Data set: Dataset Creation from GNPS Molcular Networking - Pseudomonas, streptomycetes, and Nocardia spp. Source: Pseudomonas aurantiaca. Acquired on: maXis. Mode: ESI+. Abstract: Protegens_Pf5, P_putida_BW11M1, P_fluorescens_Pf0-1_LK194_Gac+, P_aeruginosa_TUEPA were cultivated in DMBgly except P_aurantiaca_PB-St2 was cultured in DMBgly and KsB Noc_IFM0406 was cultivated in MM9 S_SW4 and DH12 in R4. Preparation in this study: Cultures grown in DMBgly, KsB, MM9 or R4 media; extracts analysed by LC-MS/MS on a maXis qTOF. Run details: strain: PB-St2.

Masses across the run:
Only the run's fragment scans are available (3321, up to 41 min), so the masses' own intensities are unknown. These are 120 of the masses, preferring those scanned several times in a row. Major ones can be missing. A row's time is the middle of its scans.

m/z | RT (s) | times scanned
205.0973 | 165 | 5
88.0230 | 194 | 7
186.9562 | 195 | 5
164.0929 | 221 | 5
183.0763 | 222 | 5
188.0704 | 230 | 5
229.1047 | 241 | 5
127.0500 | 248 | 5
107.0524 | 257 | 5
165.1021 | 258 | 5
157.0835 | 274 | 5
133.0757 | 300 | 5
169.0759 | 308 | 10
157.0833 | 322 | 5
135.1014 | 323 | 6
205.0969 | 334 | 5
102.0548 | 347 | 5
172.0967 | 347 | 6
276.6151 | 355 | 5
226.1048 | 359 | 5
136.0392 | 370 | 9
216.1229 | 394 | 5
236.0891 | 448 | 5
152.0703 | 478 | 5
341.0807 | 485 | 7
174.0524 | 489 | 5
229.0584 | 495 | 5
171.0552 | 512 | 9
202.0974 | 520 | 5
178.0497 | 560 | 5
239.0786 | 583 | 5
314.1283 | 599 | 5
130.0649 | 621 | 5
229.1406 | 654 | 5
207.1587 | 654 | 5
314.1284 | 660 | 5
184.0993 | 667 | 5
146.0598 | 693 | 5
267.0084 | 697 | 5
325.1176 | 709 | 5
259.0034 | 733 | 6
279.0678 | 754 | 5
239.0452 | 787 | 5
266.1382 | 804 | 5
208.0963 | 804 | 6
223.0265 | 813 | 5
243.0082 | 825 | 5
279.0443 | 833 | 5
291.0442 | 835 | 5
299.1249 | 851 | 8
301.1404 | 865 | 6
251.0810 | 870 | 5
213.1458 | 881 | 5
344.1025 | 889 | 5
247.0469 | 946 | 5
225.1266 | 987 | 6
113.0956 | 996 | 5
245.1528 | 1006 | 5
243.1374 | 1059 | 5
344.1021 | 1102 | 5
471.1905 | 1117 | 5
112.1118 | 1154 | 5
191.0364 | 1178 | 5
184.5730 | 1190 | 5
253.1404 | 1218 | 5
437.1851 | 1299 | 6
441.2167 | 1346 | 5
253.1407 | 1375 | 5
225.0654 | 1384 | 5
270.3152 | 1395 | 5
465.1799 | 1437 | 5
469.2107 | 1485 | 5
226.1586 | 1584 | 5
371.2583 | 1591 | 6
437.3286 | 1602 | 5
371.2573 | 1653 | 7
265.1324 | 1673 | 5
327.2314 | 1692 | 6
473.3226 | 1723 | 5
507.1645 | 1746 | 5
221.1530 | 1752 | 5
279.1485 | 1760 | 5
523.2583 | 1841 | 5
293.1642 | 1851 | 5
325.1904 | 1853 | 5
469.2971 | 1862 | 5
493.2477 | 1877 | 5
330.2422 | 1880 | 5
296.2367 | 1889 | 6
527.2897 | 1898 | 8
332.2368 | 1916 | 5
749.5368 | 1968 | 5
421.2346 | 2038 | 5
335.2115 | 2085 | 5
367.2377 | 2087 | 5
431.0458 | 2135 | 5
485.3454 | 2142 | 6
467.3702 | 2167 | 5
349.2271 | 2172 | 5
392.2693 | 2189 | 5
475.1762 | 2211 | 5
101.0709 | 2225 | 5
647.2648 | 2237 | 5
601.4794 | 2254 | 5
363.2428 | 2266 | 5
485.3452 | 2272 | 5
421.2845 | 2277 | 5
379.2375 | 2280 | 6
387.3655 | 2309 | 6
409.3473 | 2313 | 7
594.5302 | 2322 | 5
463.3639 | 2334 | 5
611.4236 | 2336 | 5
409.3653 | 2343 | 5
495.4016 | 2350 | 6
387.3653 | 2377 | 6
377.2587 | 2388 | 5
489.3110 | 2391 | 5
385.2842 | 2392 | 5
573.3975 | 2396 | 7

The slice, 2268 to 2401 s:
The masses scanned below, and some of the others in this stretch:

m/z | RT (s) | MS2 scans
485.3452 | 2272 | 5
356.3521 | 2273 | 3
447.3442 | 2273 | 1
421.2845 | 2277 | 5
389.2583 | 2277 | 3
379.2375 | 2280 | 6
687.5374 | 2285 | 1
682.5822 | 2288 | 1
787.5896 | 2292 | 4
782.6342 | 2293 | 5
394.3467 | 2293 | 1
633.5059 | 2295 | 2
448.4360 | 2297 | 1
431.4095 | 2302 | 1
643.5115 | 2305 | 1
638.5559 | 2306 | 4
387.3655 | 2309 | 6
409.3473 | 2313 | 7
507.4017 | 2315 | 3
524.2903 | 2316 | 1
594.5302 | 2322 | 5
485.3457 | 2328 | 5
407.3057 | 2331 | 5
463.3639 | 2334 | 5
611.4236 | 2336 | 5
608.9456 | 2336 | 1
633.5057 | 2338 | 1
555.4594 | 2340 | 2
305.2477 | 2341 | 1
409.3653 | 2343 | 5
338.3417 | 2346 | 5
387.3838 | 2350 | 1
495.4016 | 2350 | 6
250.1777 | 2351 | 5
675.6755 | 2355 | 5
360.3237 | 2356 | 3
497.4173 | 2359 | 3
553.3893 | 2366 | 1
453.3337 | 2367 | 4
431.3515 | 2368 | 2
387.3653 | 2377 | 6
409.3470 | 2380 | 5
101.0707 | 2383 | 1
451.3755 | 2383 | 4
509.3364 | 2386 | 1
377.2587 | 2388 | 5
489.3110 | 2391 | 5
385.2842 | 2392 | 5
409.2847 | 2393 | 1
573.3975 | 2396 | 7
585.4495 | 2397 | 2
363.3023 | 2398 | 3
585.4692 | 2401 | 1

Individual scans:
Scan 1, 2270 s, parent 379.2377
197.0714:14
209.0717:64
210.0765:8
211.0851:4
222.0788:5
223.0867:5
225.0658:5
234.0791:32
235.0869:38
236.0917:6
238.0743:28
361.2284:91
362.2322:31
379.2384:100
Ion C24H31N2O2+, likely [M+H]+ of C24H30N2O2; structure open.
Annotated peaks: m/z 197.0714 C12H9N2O+ | m/z 209.0717 C13H9N2O+ | m/z 223.0867 C14H11N2O+ | m/z 225.0658 C13H9N2O2+ | m/z 234.0791 C15H10N2O+• | m/z 235.0869 C15H11N2O+ | m/z 238.0743 C14H10N2O2+• | m/z 361.2284 C24H29N2O+ (H2O lost) | m/z 379.2384 precursor

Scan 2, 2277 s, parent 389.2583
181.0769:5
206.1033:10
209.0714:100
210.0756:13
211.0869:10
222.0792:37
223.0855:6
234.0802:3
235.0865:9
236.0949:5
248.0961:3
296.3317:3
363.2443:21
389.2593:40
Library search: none. Tentative formulas, best first: C26H33N2O+ 0.65. Top candidate: [M+H]+ of C26H32N2O. Assuming C26H33N2O+: fragments: 363.2443 C24H31N2O+, 235.0865 C15H11N2O+, 211.0869 C13H11N2O+, 209.0714 C13H9N2O+, 181.0769 C12H9N2+.

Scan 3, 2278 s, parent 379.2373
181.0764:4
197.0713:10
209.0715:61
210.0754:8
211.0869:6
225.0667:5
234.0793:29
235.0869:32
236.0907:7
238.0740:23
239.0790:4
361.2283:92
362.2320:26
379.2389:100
Ion C24H31N2O2+, likely [M+H]+ of C24H30N2O2; structure open.
Annotated peaks: m/z 181.0764 C12H9N2+ | m/z 197.0713 C12H9N2O+ | m/z 209.0715 C13H9N2O+ | m/z 211.0869 C13H11N2O+ | m/z 225.0667 C13H9N2O2+ | m/z 234.0793 C15H10N2O+• | m/z 235.0869 C15H11N2O+ | m/z 238.0740 C14H10N2O2+• | m/z 361.2283 C24H29N2O+ (H2O lost) | m/z 379.2389 precursor

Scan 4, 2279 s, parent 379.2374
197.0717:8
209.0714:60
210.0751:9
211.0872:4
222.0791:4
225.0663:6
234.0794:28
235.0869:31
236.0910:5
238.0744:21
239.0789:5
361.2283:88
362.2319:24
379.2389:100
Ion C24H31N2O2+, likely [M+H]+ of C24H30N2O2; structure open.
Annotated peaks: m/z 197.0717 C12H9N2O+ | m/z 209.0714 C13H9N2O+ | m/z 211.0872 C13H11N2O+ | m/z 225.0663 C13H9N2O2+ | m/z 234.0794 C15H10N2O+• | m/z 235.0869 C15H11N2O+ | m/z 238.0744 C14H10N2O2+• | m/z 361.2283 C24H29N2O+ (H2O lost) | m/z 379.2389 precursor

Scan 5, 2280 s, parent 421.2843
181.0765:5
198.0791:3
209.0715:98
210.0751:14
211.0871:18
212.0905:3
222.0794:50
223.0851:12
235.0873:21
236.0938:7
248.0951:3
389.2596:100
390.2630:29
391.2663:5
Ion C27H37N2O2+, likely [M+H]+ of C27H36N2O2; structure open.
Annotated peaks: m/z 181.0765 C12H9N2+ | m/z 209.0715 C13H9N2O+ | m/z 211.0871 C13H11N2O+ | m/z 222.0794 C14H10N2O+• | m/z 235.0873 C15H11N2O+ | m/z 389.2596 C26H33N2O+ (CH4O lost)

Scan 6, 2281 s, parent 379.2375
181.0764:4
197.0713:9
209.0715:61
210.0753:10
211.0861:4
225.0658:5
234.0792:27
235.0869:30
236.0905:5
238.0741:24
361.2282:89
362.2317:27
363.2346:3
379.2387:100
Ion C24H31N2O2+, likely [M+H]+ of C24H30N2O2; structure open.
Annotated peaks: m/z 181.0764 C12H9N2+ | m/z 197.0713 C12H9N2O+ | m/z 209.0715 C13H9N2O+ | m/z 225.0658 C13H9N2O2+ | m/z 234.0792 C15H10N2O+• | m/z 235.0869 C15H11N2O+ | m/z 238.0741 C14H10N2O2+• | m/z 361.2282 C24H29N2O+ (H2O lost) | m/z 379.2387 precursor

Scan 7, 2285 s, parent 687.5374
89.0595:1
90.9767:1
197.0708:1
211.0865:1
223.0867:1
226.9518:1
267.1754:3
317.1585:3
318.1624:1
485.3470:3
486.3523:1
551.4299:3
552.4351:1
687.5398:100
Tentative composition C37H76NaO9+. This ion alone may not settle the call.

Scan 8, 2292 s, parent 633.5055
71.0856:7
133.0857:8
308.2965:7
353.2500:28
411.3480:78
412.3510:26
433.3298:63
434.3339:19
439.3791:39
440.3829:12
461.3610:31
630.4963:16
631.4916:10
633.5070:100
Ion C37H70NaO6+, likely [M+Na]+ of C37H70O6; structure open. Class: Glycerolipids.
Annotated peaks: m/z 71.0856 C5H11+ | m/z 411.3480 C25H47O4+ | m/z 433.3298 C25H46NaO4+ | m/z 461.3610 C27H50NaO4+ | m/z 633.5070 precursor

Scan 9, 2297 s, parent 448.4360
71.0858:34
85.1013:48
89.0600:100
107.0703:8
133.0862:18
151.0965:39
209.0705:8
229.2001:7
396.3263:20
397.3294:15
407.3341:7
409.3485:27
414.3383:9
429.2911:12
Tentative composition C26H58NO4+. A better scan would help confirm this.
Structure candidates for C26H54O4 [M+NH4]+, most likely first: 2-[2-(2-icosoxyethoxy)ethoxy]ethanol, CCCCCCCCCCCCCCCCCCCCOCCOCCOCCO (0.24) | 1-[2-[2-(2-decoxyethoxy)ethoxy]ethoxy]decane, CCCCCCCCCCOCCOCCOCCOCCCCCCCCCC (0.08) | 1-[2-[2-(2-octoxyethoxy)ethoxy]ethoxy]dodecane, CCCCCCCCCCCCOCCOCCOCCOCCCCCCCC (0.03) | 1-[2-[2-(2-pentoxyethoxy)ethoxy]ethoxy]pentadecane, CCCCCCCCCCCCCCCOCCOCCOCCOCCCCC (0.03) | other (0.62)
Annotated peaks: m/z 71.0858 C5H11+ | m/z 85.1013 C6H13+ | m/z 107.0703 C4H11O3+ | m/z 151.0965 C6H15O4+

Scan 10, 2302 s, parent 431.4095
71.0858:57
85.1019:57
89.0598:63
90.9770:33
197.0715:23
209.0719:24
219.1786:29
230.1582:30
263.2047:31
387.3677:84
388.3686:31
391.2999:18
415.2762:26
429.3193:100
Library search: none. Formula: undetermined. Fragments with one fitting formula: 89.0598 C4H9O2+, 85.1019 C6H13+, 71.0858 C5H11+. Often a marker: 89.0598 (polyethylene glycol unit); isomers are possible.

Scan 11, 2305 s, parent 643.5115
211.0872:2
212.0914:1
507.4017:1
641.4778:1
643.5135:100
The ion is C35H72NaO8+. This ion alone may not settle the call.

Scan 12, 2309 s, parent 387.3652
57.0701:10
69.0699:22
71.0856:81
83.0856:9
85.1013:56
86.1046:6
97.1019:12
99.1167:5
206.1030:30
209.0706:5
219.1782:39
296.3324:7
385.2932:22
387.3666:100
Ion C24H51OS+, likely [M+H]+ of C24H50OS; structure open.
Structure candidates for C24H50OS [M+H]+, most likely first: 1-dodecylsulfinyldodecane, CCCCCCCCCCCCS(=O)CCCCCCCCCCCC (0.30) | 5-dodecan-5-ylsulfinyldodecane, CCCCCCCC(CCCC)S(=O)C(CCCC)CCCCCCC (0.06) | other (0.64)
Annotated peaks: m/z 57.0701 C4H9+ | m/z 69.0699 C5H9+ | m/z 71.0856 C5H11+ | m/z 83.0856 C6H11+ | m/z 85.1013 C6H13+ | m/z 97.1019 C7H13+ | m/z 99.1167 C7H15+ | m/z 219.1782 C12H27OS+ | m/z 387.3666 precursor

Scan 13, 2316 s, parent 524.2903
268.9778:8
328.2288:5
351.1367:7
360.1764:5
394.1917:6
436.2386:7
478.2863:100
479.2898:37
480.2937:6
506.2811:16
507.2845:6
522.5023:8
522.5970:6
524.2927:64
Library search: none. Formula: undetermined. Mass differences fit H2O to 506.2811, CH2O2 to 478.2863.

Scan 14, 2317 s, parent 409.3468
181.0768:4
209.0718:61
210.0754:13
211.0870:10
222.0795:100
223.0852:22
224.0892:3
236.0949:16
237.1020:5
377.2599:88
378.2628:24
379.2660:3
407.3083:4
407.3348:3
Comes out with scan 12, and together they fit one molecule, C24H50OS, as [M+H]+ there and [M+Na]+ here. That would make the ion C24H50NaOS+.

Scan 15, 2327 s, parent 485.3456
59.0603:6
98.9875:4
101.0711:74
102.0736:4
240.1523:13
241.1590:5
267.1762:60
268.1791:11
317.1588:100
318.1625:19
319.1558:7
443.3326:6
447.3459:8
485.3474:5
Ion C26H54NaO2S2+, likely [M+Na]+ of C26H54O2S2; structure open.
Structure candidates for C26H54O2S2 [M+Na]+, most likely first: CCCCCCCCCCCCS(=O)CCS(=O)CCCCCCCCCCCC (in silico) (0.16) | other (0.84)
Annotated peaks: m/z 98.9875 C2H4NaOS+ | m/z 267.1762 C14H28NaOS+ | m/z 317.1588 C14H30NaO2S2+ | m/z 485.3474 precursor

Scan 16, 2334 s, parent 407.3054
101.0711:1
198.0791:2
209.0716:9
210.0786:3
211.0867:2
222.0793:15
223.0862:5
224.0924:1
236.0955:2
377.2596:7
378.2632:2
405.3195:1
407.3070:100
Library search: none. Tentative formulas, best first: C27H39N2O+ 0.82. Top candidate: [M+H]+ of C27H38N2O. Assuming C27H39N2O+: assigned ions: 377.2596 C25H33N2O+, 223.0862 C14H11N2O+, 211.0867 C13H11N2O+, 209.0716 C13H9N2O+, 101.0711 C4H9N2O+.

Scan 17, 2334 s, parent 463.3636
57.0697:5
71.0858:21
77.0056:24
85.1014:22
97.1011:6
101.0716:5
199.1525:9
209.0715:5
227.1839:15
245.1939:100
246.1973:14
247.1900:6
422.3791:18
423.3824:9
Ion C26H55O2S2+, likely [M+H]+ of C26H54O2S2; structure open. This ion alone may not settle the call.
Annotated peaks: m/z 57.0697 C4H9+ | m/z 71.0858 C5H11+ | m/z 77.0056 C2H5OS+ | m/z 85.1014 C6H13+ | m/z 97.1011 C7H13+ | m/z 199.1525 C12H23S+ | m/z 227.1839 C14H27S+ | m/z 245.1939 C14H29OS+

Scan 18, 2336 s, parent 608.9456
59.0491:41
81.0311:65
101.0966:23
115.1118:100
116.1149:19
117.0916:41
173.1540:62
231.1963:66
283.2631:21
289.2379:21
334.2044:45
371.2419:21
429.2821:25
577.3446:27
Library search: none. Formula: undetermined. Fragments with one fitting formula: 117.0916 C6H13O2+, 101.0966 C6H13O+, 59.0491 C3H7O+.

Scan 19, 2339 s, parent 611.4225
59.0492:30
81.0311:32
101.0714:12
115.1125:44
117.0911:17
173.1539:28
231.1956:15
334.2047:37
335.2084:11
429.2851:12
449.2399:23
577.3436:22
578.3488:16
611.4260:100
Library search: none. Formula: undetermined. Fragments with one fitting formula: 115.1125 C7H15O+, 101.0714 C4H9N2O+, 59.0492 C3H7O+.

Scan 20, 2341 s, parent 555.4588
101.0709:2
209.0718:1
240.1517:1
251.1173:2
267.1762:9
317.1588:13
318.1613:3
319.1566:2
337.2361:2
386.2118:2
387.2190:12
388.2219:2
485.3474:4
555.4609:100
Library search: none. Formula: undetermined. Fragments with one fitting formula: 101.0709 C4H9N2O+.

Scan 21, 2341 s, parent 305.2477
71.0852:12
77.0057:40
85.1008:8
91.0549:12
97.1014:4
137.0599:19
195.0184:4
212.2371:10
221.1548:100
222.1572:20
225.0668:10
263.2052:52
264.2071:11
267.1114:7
Ion C20H33O2+, likely [M+H]+ of C20H32O2; structure open.
Annotated peaks: m/z 71.0852 C5H11+ | m/z 85.1008 C6H13+ | m/z 91.0549 C7H7+ | m/z 97.1014 C7H13+ | m/z 137.0599 C8H9O2+ | m/z 221.1548 C14H21O2+ (C6H12 lost)

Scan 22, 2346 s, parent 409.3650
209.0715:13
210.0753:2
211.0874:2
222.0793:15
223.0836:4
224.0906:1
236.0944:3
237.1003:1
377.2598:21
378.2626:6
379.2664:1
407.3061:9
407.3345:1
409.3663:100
Tentative composition C24H50NaO3+. This ion alone may not settle the call.

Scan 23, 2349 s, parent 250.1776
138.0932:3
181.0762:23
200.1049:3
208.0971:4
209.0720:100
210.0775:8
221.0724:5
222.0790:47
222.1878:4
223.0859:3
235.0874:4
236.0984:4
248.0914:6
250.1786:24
Tentative composition C13H25NNaO2+. This ion alone may not settle the call. Much of the strong signal is not assigned to this ion.

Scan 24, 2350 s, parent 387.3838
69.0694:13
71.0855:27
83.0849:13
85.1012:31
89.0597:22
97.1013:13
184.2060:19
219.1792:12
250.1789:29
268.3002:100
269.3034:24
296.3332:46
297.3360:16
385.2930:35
The ion is C24H51O3+. A better scan would help confirm this. Much of the strong signal is not assigned to this ion.

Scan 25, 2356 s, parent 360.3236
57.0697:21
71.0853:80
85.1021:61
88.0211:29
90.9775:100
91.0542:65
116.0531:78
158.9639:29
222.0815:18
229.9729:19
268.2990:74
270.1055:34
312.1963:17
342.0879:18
Tentative composition C22H43NNaO+. This ion alone may not settle the call. Much of the strong signal is not assigned to this ion.

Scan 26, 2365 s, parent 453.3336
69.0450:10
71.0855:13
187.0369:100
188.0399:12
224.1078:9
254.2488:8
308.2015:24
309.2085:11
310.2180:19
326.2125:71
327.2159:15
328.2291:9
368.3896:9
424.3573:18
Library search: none. Formula: undetermined. Fragments with one fitting formula: 71.0855 C5H11+, 69.0450 C3H5N2+.

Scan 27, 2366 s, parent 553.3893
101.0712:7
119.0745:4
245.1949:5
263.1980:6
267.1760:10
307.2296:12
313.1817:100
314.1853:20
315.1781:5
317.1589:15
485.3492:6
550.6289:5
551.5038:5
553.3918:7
Tentative composition C30H58NaO5S+.
Structure candidates for C30H58O5S [M+Na]+, most likely first: Didodecyl 3,3'-sulphinylbispropionate, CCCCCCCCCCCCOC(=O)CC[S+]([O-])CCC(=O)OCCCCCCCCCCCC (0.34) | other (0.66)
Annotated peaks: m/z 245.1949 C14H29OS+ | m/z 263.1980 C15H28NaO2+ | m/z 307.2296 C16H35O3S+ | m/z 553.3918 precursor

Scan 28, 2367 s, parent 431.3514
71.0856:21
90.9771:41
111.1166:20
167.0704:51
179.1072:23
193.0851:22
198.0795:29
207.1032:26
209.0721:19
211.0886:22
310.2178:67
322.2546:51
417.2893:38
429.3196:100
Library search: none. Formula: undetermined. Fragments with one fitting formula: 111.1166 C8H15+, 71.0856 C5H11+.

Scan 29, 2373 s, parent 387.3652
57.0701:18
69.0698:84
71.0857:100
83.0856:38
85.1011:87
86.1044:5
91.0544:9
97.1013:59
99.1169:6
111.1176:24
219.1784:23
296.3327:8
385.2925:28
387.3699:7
Ion C24H51OS+, likely [M+H]+ of C24H50OS; structure open.
Structure candidates for C24H50OS [M+H]+, most likely first: 1-dodecylsulfinyldodecane, CCCCCCCCCCCCS(=O)CCCCCCCCCCCC (0.29) | 5-dodecan-5-ylsulfinyldodecane, CCCCCCCC(CCCC)S(=O)C(CCCC)CCCCCCC (0.06) | other (0.65)
Annotated peaks: m/z 57.0701 C4H9+ | m/z 69.0698 C5H9+ | m/z 71.0857 C5H11+ | m/z 83.0856 C6H11+ | m/z 85.1011 C6H13+ | m/z 97.1013 C7H13+ | m/z 99.1169 C7H15+ | m/z 111.1176 C8H15+ | m/z 219.1784 C12H27OS+ | m/z 387.3699 precursor

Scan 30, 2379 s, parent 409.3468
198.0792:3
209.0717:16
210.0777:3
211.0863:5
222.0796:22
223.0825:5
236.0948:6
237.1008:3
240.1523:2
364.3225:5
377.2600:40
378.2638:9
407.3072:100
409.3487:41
Elutes with scan 29, and together they fit one molecule, C24H50OS, as [M+H]+ there and [M+Na]+ here. So this ion is probably C24H50NaOS+.

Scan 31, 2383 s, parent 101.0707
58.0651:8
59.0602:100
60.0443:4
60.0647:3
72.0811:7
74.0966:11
Ion C4H9N2O+, likely [M+H]+ of C4H8N2O; structure open. Class: Carboxylic acids and derivatives.
Structure candidates for C4H8N2O [M+H]+, most likely first: N-(1-aminoethylidene)acetamide, CC(=O)N=C(C)N (0.10) | N-(methyliminomethyl)acetamide, CN=CNC(C)=O (0.05) | other (0.85)
Annotated peaks: m/z 58.0651 C3H8N+ (HNCO lost) | m/z 59.0602 C2H7N2+ (C2H2O lost) | m/z 60.0443 C2H6NO+ (C2H3N lost)

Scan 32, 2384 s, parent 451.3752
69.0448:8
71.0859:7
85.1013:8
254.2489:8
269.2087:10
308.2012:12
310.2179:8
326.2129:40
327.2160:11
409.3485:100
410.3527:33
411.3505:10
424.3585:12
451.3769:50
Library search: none. Formula: undetermined. Fragments with one fitting formula: 85.1013 C6H13+, 71.0859 C5H11+, 69.0448 C3H5N2+.

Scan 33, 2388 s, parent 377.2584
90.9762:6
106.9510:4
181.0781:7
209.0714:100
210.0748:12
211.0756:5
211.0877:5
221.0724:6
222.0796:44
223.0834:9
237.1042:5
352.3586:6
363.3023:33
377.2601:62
Tentative composition C25H33N2O+.
Annotated peaks: m/z 209.0714 C13H9N2O+ | m/z 211.0877 C13H11N2O+ | m/z 221.0724 C14H9N2O+ | m/z 222.0796 C14H10N2O+• | m/z 237.1042 C15H13N2O+ | m/z 377.2601 precursor

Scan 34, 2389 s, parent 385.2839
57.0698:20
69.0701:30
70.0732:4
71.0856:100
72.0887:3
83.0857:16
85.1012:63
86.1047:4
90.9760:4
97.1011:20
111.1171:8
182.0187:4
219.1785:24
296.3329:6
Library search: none. Tentative formulas, best first: C24H37N2O2+ 0.44. Fragments with one fitting formula: 111.1171 C8H15+, 97.1011 C7H13+, 85.1012 C6H13+, 83.0857 C6H11+, 71.0856 C5H11+, 69.0701 C5H9+, 57.0698 C4H9+.

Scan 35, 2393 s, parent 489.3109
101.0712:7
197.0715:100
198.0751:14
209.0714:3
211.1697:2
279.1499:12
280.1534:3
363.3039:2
Tentative composition C31H41N2O3+.
Annotated peaks: m/z 101.0712 C4H9N2O+ | m/z 197.0715 C12H9N2O+ | m/z 279.1499 C18H19N2O+

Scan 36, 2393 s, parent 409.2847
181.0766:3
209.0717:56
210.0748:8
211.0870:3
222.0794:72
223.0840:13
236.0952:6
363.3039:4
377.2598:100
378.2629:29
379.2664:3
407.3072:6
Ion C26H37N2O2+, likely [M+H]+ of C26H36N2O2; structure open.
Annotated peaks: m/z 209.0717 C13H9N2O+ | m/z 222.0794 C14H10N2O+• | m/z 377.2598 C25H33N2O+ (CH4O lost)

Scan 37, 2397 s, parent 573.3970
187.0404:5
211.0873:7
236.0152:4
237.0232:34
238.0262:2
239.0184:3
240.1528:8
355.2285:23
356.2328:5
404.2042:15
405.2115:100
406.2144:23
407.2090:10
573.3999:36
Tentative composition C30H62NaO4S2+.
Annotated peaks: m/z 355.2285 C18H36NaO3S+ | m/z 405.2115 C18H38NaO4S2+ | m/z 573.3999 precursor

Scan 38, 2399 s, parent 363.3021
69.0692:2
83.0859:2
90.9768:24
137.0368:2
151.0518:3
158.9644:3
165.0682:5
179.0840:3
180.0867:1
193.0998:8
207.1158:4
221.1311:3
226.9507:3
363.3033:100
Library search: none. Formula: undetermined. Fragments with one fitting formula: 83.0859 C6H11+, 69.0692 C5H9+.

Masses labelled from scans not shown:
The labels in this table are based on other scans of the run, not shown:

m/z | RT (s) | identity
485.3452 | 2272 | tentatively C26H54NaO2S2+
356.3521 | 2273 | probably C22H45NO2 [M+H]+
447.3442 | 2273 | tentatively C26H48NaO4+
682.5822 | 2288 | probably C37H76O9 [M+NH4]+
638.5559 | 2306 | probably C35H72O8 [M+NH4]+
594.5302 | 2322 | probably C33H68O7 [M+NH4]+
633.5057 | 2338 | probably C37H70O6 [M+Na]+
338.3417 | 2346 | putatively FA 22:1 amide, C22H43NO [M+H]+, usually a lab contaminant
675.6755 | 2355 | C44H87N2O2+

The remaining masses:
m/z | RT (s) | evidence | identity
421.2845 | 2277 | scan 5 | probably C27H36N2O2 [M+H]+
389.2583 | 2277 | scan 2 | no label
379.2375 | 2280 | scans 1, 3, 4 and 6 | probably C24H30N2O2 [M+H]+
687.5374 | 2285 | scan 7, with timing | probably [M+Na]+ of the molecule that gives 682.5822 (C37H76O9)
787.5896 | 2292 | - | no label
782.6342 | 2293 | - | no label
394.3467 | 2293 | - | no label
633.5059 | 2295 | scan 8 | probably C37H70O6 [M+Na]+
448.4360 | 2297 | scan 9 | tentatively C26H58NO4+
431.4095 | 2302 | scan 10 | no label
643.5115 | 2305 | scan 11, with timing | probably [M+Na]+ of the molecule that gives 638.5559 (C35H72O8)
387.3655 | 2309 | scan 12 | probably C24H50OS [M+H]+
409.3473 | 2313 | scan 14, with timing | probably [M+Na]+ of the molecule that gives 387.3655 (C24H50OS)
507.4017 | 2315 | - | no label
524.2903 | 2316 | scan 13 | no label
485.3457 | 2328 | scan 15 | probably C26H54O2S2 [M+Na]+
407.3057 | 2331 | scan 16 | no label
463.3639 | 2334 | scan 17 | probably C26H54O2S2 [M+H]+
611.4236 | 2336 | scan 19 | no label
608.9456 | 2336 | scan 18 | no label
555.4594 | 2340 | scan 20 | no label
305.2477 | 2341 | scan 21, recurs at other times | probably C20H32O2 [M+H]+ (perhaps background, or a peak's tail)
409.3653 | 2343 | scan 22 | tentatively C24H50NaO3+
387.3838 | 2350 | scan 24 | probably C24H51O3+ (the spectrum may be mixed)
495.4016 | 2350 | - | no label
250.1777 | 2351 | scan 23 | tentatively C13H25NNaO2+ (the spectrum may be mixed)
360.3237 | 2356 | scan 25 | tentatively C22H43NNaO+ (the spectrum may be mixed)
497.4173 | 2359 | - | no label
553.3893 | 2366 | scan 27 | tentatively C30H58NaO5S+
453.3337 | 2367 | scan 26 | no label
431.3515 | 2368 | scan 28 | no label
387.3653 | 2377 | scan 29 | probably C24H50OS [M+H]+
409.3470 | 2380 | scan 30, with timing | probably [M+Na]+ of the molecule that gives 387.3653 (C24H50OS)
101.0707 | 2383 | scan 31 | probably C4H8N2O [M+H]+
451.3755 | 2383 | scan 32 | no label
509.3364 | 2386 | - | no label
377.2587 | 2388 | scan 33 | tentatively C25H33N2O+
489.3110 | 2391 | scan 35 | tentatively C31H41N2O3+
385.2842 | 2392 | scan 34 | no label
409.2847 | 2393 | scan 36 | probably C26H36N2O2 [M+H]+
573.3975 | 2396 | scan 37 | tentatively C30H62NaO4S2+
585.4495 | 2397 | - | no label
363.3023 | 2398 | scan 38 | no label
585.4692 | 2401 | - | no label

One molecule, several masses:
- At 2288 s, 2 masses probably come from one molecule, C37H76O9: 682.5822 [M+NH4]+ and 687.5374 [M+Na]+.
- At 2306 s, 2 masses probably come from one molecule, C35H72O8: 638.5559 [M+NH4]+ and 643.5115 [M+Na]+.
- At 2309 s, 2 masses probably come from one molecule, C24H50OS: 387.3655 [M+H]+ and 409.3473 [M+Na]+.
- At 2377 s, 2 masses probably come from one molecule, C24H50OS: 387.3653 [M+H]+ and 409.3470 [M+Na]+.